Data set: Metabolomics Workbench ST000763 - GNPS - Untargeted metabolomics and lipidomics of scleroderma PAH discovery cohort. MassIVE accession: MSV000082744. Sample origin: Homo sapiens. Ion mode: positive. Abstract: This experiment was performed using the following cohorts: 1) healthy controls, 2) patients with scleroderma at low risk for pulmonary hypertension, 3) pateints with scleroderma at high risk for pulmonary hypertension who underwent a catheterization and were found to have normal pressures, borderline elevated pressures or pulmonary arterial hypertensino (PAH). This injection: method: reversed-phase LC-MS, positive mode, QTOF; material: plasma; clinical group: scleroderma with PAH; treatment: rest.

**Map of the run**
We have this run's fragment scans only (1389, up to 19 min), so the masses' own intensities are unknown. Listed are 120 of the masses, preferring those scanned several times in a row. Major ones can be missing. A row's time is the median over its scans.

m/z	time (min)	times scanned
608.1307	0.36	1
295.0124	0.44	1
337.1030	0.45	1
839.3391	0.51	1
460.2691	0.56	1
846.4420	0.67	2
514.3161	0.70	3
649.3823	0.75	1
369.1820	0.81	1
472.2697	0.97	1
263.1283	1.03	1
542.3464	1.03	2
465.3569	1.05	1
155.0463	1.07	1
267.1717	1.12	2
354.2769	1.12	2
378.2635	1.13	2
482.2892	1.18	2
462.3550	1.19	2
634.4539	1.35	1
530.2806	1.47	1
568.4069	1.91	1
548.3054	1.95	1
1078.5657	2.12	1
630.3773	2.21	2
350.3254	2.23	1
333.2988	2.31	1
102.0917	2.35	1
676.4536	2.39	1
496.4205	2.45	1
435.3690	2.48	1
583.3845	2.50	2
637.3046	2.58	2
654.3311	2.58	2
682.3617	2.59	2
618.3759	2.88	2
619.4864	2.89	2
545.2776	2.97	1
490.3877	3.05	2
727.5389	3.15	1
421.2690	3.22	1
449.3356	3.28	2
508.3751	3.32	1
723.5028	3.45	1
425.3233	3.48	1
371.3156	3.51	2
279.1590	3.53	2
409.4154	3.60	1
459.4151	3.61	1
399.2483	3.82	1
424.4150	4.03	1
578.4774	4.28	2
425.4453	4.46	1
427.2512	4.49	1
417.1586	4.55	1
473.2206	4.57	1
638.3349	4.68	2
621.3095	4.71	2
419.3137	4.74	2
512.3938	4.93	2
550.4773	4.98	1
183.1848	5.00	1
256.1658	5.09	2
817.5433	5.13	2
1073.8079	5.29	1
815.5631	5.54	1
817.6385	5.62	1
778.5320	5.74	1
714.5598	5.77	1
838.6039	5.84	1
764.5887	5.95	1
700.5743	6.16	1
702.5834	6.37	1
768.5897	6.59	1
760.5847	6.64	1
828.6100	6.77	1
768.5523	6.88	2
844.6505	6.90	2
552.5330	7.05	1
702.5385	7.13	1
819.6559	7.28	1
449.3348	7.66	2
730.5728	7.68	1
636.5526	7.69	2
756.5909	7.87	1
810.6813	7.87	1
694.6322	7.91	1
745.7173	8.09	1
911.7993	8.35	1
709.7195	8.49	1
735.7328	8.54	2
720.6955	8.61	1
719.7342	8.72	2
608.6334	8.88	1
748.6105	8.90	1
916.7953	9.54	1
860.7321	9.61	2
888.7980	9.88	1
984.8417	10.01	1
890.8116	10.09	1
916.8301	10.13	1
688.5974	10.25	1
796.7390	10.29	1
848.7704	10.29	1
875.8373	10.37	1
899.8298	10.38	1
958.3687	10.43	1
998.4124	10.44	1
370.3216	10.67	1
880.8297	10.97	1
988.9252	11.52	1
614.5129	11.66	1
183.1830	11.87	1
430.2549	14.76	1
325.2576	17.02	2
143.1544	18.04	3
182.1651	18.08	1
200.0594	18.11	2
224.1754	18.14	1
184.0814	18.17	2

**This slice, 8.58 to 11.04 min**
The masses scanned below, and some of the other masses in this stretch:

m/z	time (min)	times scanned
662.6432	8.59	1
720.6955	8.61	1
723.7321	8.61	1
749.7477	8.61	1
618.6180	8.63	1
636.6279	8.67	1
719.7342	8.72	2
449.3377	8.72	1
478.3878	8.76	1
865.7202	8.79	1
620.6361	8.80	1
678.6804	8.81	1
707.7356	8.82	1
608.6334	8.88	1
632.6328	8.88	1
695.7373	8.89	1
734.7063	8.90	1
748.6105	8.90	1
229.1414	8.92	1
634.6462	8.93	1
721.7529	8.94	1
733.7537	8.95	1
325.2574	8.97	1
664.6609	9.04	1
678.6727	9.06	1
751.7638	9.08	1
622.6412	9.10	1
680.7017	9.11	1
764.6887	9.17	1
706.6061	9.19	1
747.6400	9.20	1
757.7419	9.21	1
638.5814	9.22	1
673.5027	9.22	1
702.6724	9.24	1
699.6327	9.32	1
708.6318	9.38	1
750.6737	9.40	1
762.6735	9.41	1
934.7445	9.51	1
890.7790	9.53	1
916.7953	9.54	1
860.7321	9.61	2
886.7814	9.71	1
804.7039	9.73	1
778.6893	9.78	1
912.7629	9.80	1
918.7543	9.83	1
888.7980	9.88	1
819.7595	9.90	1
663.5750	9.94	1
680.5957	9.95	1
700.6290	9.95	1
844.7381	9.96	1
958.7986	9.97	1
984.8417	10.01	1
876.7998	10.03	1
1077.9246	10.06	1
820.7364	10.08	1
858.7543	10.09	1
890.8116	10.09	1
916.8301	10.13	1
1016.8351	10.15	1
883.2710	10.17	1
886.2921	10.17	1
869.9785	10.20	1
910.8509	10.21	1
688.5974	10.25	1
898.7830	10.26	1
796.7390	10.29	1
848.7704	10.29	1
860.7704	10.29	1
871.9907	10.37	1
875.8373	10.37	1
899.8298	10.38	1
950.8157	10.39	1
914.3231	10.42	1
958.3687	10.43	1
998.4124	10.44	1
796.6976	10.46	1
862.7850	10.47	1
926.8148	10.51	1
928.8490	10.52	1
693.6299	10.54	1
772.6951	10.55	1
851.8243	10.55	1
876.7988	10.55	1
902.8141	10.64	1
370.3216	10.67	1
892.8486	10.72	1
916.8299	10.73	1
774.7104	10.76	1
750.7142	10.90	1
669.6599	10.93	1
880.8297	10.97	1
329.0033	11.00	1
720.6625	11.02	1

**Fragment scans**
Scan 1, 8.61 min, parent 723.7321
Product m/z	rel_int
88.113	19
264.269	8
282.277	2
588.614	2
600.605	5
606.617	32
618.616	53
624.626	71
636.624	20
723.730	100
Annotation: By mass alone: 88.113 C5H14N+. Candidate ion formulas, none certain: C46H95N2O3+ 0.13.

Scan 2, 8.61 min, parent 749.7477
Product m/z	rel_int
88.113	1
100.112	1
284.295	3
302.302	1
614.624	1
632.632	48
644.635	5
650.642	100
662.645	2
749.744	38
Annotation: Probably Cer 48:2;O2, C48H93NO3, as [M+NH4]+. A better scan would help confirm this. Confidence 0.75.
Assigned peaks:
  m/z 749.744 precursor
  m/z 650.642 C42H84NO3+ loss of C6H13N
  m/z 632.632 C42H82NO2+

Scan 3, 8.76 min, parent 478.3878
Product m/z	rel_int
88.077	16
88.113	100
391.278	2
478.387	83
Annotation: Best ion formula, uncertain: C29H52NO4+. Confidence 0.66. Class: Steroids and steroid derivatives.
Assigned peaks:
  m/z 478.387 precursor
  m/z 88.113 C5H14N+
  m/z 88.077 C4H10NO+

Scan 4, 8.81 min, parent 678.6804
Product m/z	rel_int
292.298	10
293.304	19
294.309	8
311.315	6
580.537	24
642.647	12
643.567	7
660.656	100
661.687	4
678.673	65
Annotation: Likely inorganic or metal-containing ion. A better scan would help confirm this. Confidence 0.76.

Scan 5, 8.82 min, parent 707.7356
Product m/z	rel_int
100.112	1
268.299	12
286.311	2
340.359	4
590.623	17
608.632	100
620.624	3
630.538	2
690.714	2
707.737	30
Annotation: Candidate ion formulas, none certain: C46H95N2O2+ 0.27.

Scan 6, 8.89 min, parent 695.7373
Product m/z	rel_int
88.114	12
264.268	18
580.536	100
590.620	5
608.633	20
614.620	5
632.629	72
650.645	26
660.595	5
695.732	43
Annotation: Likely inorganic or metal-containing ion. Confidence 0.80.

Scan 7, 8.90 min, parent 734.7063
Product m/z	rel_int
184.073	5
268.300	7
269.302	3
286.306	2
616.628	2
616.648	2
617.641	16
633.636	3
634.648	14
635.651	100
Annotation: Candidate ion formulas, none certain: C47H92NO4+ 0.20.

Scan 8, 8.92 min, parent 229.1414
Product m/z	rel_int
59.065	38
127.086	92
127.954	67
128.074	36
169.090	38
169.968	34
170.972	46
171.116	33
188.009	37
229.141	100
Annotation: Unknown.

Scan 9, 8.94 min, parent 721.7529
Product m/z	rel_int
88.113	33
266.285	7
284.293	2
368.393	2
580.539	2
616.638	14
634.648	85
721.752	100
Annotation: By mass alone: 88.113 C5H14N+. Candidate ion formulas, none certain: C47H97N2O2+ 0.34.

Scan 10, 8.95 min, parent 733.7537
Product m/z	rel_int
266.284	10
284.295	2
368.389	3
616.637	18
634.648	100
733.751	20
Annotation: Candidate ion formulas, none certain: C48H97N2O2+ 0.40.

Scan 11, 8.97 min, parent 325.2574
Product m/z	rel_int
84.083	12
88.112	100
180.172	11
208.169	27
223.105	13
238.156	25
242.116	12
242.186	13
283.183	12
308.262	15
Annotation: By mass alone: 88.112 C5H14N+.

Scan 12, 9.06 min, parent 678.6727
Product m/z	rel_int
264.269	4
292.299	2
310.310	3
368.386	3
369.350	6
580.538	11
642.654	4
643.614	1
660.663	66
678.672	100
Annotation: Tentatively the lipid Cer 44:1;O2 (C44H87NO3, [M+H]+). Confidence 0.57.
Assigned peaks:
  m/z 678.672 precursor
  m/z 660.663 C44H86NO2+ loss of H2O
  m/z 642.654 C44H84NO+ loss of 2 H2O
  m/z 369.350 C27H45+
  m/z 310.310 C20H40NO+
  m/z 264.269 C18H34N+

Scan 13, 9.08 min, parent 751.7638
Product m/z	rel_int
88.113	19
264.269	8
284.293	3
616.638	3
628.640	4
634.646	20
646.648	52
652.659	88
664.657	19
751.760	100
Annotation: By mass alone: 88.113 C5H14N+. Candidate ion formulas, none certain: C48H99N2O3+ 0.23.

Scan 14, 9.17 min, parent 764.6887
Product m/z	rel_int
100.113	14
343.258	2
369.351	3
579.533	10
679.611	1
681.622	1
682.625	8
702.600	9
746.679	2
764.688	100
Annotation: Losses from the precursor: H2O to 746.679. By mass alone: 100.113 C6H14N+.

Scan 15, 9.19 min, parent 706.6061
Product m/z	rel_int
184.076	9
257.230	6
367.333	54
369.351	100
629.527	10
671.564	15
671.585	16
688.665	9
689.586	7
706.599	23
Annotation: Probably CE 20:4;O, C47H76O3, as [M+NH4]+. Confidence 0.90.
Assigned peaks:
  m/z 689.586 C47H77O3+ loss of NH3
  m/z 629.527 C44H69O2+
  m/z 369.351 C27H45+
  m/z 184.076 C12H10NO+

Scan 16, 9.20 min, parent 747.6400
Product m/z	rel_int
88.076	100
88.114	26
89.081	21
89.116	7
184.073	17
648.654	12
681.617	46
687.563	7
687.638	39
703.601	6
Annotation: Best ion formula, uncertain: C49H83N2O3+. Another ion of the same compound would help confirm this. Confidence 0.75.
Assigned peaks:
  m/z 703.601 C48H79O3+ loss of CH4N2
  m/z 681.617 C46H81O3+ loss of C3H2N2
  m/z 88.076 C4H10NO+

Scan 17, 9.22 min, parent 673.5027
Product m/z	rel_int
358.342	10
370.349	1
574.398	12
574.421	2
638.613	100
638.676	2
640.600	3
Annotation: Likely inorganic or metal-containing ion. A better scan would help confirm this. Confidence 0.77.

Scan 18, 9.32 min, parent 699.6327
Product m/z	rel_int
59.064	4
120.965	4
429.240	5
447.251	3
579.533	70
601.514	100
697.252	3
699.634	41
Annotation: Likely inorganic or metal-containing ion. Confidence 0.80.

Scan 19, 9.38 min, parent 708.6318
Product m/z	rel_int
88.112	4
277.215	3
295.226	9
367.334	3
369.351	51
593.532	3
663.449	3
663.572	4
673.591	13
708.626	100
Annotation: [M+NH4]+ of C47H78O3; a weak lead is CCCCCc1oc(CCCCCCCCC(=O)OC2CCC3(C)C(=CCC4C3CCC3(C)C(C(C)CCCC(C)C)CCC43)C2)c(C)c1C or something close to it. Confidence 0.52. Class: Steroids and steroid derivatives.
Ranked candidates for C47H78O3 [M+NH4]+:
  CCCCCc1oc(CCCCCCCCC(=O)OC2CCC3(C)C(=CCC4C3CCC3(C)C(C(C)CCCC(C)C)CCC43)C2)c(C)c1C: 6%
  CCCCCCc1cc(C)c(CCCCCCCCC(=O)OC2CCC3(C)C(=CCC4C3CCC3(C)C(C(C)CCCC(C)C)CCC43)C2)o1: 6%
  CCCc1oc(CCCCCCCCCCC(=O)OC2CCC3(C)C(=CCC4C3CCC3(C)C(C(C)CCCC(C)C)CCC43)C2)c(C)c1C: 4%
  something else: 84%
Assigned peaks:
  m/z 708.626 precursor
  m/z 673.591 C47H77O2+ loss of H2O + NH3
  m/z 663.572 C45H75O3+ loss of C2H7N
  m/z 593.532 C41H69O2+
  m/z 369.351 C27H45+
  m/z 367.334 C27H43+
  m/z 295.226 C18H31O3+
  m/z 277.215 C18H29O2+

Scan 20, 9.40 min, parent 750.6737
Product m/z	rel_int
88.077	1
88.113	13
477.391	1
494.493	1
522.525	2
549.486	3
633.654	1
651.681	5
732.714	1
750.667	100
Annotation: By mass alone: 88.113 C5H14N+, 88.077 C4H10NO+.

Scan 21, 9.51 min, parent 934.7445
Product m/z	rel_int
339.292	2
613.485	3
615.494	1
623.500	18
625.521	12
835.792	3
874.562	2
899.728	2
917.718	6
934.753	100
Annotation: Best ion formula, uncertain: C59H100NO7+.

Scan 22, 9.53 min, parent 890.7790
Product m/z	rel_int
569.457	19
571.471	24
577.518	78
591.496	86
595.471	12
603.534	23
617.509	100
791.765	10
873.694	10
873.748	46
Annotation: The ion is C55H104NO7+.

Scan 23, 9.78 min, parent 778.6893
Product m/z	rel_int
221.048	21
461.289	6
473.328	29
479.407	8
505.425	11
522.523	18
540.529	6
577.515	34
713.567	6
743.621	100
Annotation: Best ion formula, uncertain: C48H92NO6+. A better scan would help confirm this.

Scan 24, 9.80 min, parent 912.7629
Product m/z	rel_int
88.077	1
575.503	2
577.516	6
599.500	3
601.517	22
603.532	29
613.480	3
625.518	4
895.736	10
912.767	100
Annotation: Best ion formula, uncertain: C57H102NO7+.
Assigned peaks:
  m/z 912.767 precursor
  m/z 895.736 C57H99O7+ loss of NH3
  m/z 625.518 C41H69O4+
  m/z 613.480 C39H65O5+
  m/z 603.532 C39H71O4+
  m/z 601.517 C39H69O4+
  m/z 599.500 C39H67O4+
  m/z 575.503 C37H67O4+

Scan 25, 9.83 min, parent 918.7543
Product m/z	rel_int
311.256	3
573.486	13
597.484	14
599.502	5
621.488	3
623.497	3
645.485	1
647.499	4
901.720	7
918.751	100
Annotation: The ion is C59H100NO6+.

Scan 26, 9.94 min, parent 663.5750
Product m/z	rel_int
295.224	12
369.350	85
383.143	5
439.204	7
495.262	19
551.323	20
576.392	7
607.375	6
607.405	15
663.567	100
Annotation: Best ion formula, uncertain: C45H75O3+. Confidence 0.59.
Assigned peaks:
  m/z 663.567 precursor
  m/z 369.350 C27H45+

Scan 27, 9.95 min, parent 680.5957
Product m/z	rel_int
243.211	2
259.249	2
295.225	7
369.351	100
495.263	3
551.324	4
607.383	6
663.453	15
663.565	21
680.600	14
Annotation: C45H78NO3+; most likely C45H74O3 as [M+NH4]+. No structure assigned. Confidence 1.00. Class: Steroids and steroid derivatives.
Assigned peaks:
  m/z 680.600 precursor
  m/z 369.351 C27H45+

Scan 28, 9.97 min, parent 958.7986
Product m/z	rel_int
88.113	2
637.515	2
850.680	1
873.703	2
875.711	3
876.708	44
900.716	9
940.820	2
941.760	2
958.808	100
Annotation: Best ion formula, uncertain: C57H109NNaO8+. Another ion of the same compound would help confirm this.

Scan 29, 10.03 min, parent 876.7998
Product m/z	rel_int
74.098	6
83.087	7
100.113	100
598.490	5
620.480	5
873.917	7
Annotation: Best ion formula, uncertain: C55H106NO6+. A better scan would help confirm this. Confidence 0.79.
Assigned peaks:
  m/z 83.087 C6H11+

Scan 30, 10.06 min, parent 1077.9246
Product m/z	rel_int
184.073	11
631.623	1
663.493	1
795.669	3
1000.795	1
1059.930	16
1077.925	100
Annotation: Best ion formula, uncertain: C65H126N2O7P+.

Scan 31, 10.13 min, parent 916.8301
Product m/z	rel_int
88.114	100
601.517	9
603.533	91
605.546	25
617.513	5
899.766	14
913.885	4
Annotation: The ion is C58H110NO6+. A better scan would help confirm this.

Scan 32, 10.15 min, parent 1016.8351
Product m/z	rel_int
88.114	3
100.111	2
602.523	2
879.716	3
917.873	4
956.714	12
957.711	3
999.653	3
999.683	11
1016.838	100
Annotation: By mass alone: 100.111 C6H14N+.

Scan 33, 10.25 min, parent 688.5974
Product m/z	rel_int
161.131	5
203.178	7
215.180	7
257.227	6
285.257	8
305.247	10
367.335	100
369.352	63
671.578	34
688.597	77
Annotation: No confident match or formula.

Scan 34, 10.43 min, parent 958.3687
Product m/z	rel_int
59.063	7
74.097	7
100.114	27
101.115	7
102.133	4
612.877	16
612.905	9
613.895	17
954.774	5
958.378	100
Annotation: By mass alone: 74.097 C4H12N+.

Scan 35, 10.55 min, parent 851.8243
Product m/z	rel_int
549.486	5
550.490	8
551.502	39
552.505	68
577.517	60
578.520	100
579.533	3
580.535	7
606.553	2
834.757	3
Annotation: Best ion formula, uncertain: C54H108NO5+. What was isolated is the M+1 isotope of that ion.

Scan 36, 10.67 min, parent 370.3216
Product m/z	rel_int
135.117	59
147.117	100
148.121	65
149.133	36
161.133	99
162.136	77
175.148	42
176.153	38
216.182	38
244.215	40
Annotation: By mass alone: 161.133 C12H17+, 149.133 C11H17+, 147.117 C11H15+, 135.117 C10H15+.

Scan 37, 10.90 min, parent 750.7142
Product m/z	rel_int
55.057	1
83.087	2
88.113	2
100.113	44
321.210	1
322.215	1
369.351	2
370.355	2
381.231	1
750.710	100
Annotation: By mass alone: 100.113 C6H14N+, 83.087 C6H11+.

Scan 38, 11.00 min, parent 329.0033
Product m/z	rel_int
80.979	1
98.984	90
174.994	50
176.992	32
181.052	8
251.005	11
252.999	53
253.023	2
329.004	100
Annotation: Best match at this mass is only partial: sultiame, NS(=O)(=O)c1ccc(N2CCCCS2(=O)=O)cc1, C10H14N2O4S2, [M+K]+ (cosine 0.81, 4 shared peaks).

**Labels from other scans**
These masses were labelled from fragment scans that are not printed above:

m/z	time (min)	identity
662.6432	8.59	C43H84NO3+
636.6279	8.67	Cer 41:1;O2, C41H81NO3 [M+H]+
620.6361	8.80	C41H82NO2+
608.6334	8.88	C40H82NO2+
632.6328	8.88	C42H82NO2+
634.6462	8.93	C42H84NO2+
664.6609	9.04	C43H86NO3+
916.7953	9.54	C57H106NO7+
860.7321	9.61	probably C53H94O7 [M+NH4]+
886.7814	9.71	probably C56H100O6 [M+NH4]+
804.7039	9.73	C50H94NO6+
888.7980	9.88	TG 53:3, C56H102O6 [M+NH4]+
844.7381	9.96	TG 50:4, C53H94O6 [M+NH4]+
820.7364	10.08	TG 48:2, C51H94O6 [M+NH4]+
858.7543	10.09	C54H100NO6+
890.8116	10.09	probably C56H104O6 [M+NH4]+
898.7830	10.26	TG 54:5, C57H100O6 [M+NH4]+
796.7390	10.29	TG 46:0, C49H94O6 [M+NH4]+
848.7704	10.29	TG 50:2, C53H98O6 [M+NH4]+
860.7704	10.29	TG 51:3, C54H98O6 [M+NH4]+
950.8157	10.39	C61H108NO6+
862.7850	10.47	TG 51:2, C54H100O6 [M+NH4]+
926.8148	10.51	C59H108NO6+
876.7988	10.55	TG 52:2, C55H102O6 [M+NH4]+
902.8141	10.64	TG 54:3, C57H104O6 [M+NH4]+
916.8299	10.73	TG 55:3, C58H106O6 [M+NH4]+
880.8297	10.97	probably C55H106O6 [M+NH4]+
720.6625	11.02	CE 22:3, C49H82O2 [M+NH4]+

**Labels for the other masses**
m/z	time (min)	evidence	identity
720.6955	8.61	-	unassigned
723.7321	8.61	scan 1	unassigned
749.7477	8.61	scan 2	likely Cer 48:2;O2, C48H93NO3 [M+NH4]+
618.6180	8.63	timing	probably [M+H-H2O]+ of the molecule that gives 636.6279 (Cer 41:1;O2)
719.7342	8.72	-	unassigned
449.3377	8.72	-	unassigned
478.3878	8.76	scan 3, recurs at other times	tentatively C29H52NO4+ (perhaps background, or a peak's tail)
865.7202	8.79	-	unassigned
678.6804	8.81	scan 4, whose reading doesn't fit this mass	unassigned
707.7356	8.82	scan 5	unassigned
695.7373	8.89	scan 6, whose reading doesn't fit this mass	unassigned
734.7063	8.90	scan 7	unassigned
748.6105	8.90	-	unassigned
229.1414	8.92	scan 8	unassigned
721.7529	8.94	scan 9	unassigned
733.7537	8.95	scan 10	unassigned
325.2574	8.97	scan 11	unassigned
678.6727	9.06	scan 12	tentatively Cer 44:1;O2, C44H87NO3 [M+H]+
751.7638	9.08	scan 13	unassigned
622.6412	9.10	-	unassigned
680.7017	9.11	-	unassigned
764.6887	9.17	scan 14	unassigned
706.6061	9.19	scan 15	likely CE 20:4;O, C47H76O3 [M+NH4]+
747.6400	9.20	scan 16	tentatively C49H83N2O3+
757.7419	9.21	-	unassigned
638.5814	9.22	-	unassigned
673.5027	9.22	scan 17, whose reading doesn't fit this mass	unassigned
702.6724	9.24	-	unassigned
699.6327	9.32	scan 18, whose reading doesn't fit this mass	unassigned
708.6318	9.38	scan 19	tentatively CCCCCc1oc(CCCCCCCCC(=O)OC2CCC3(C)C(=CCC4C3CCC3(C)C(C(C)CCCC(C)C)CCC43)C2)c(C)c1C or an isomer, C47H78O3 [M+NH4]+
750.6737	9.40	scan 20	unassigned
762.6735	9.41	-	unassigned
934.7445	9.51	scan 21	tentatively C59H100NO7+
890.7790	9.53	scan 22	probably C55H104NO7+
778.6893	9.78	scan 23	tentatively C48H92NO6+
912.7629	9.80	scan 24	tentatively C57H102NO7+
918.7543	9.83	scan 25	probably C59H100NO6+
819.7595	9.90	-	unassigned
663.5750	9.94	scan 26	tentatively C45H75O3+
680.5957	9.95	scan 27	probably C45H74O3 [M+NH4]+
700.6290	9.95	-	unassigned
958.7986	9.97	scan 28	tentatively C57H109NNaO8+
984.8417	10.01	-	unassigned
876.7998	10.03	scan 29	tentatively C55H106NO6+
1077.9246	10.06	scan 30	tentatively C65H126N2O7P+
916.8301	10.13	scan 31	probably C58H110NO6+
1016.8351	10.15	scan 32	unassigned
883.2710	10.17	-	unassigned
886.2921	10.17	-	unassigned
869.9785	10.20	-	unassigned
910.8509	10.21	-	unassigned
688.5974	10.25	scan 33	unassigned
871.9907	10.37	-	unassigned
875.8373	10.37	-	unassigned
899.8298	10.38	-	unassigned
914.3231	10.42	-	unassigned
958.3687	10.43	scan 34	unassigned
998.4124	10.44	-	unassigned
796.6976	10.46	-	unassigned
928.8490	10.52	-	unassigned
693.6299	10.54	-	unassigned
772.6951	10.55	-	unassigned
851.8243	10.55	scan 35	perhaps an isotope peak of C54H108NO5+
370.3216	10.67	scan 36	unassigned
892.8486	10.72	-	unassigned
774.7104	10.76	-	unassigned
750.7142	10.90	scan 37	unassigned
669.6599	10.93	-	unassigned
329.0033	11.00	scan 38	unassigned

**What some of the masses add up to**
- At 8.67 min, 2 masses probably come from one molecule, Cer 41:1;O2 (C41H81NO3): 636.6279 [M+H]+ and 618.6180 [M+H-H2O]+.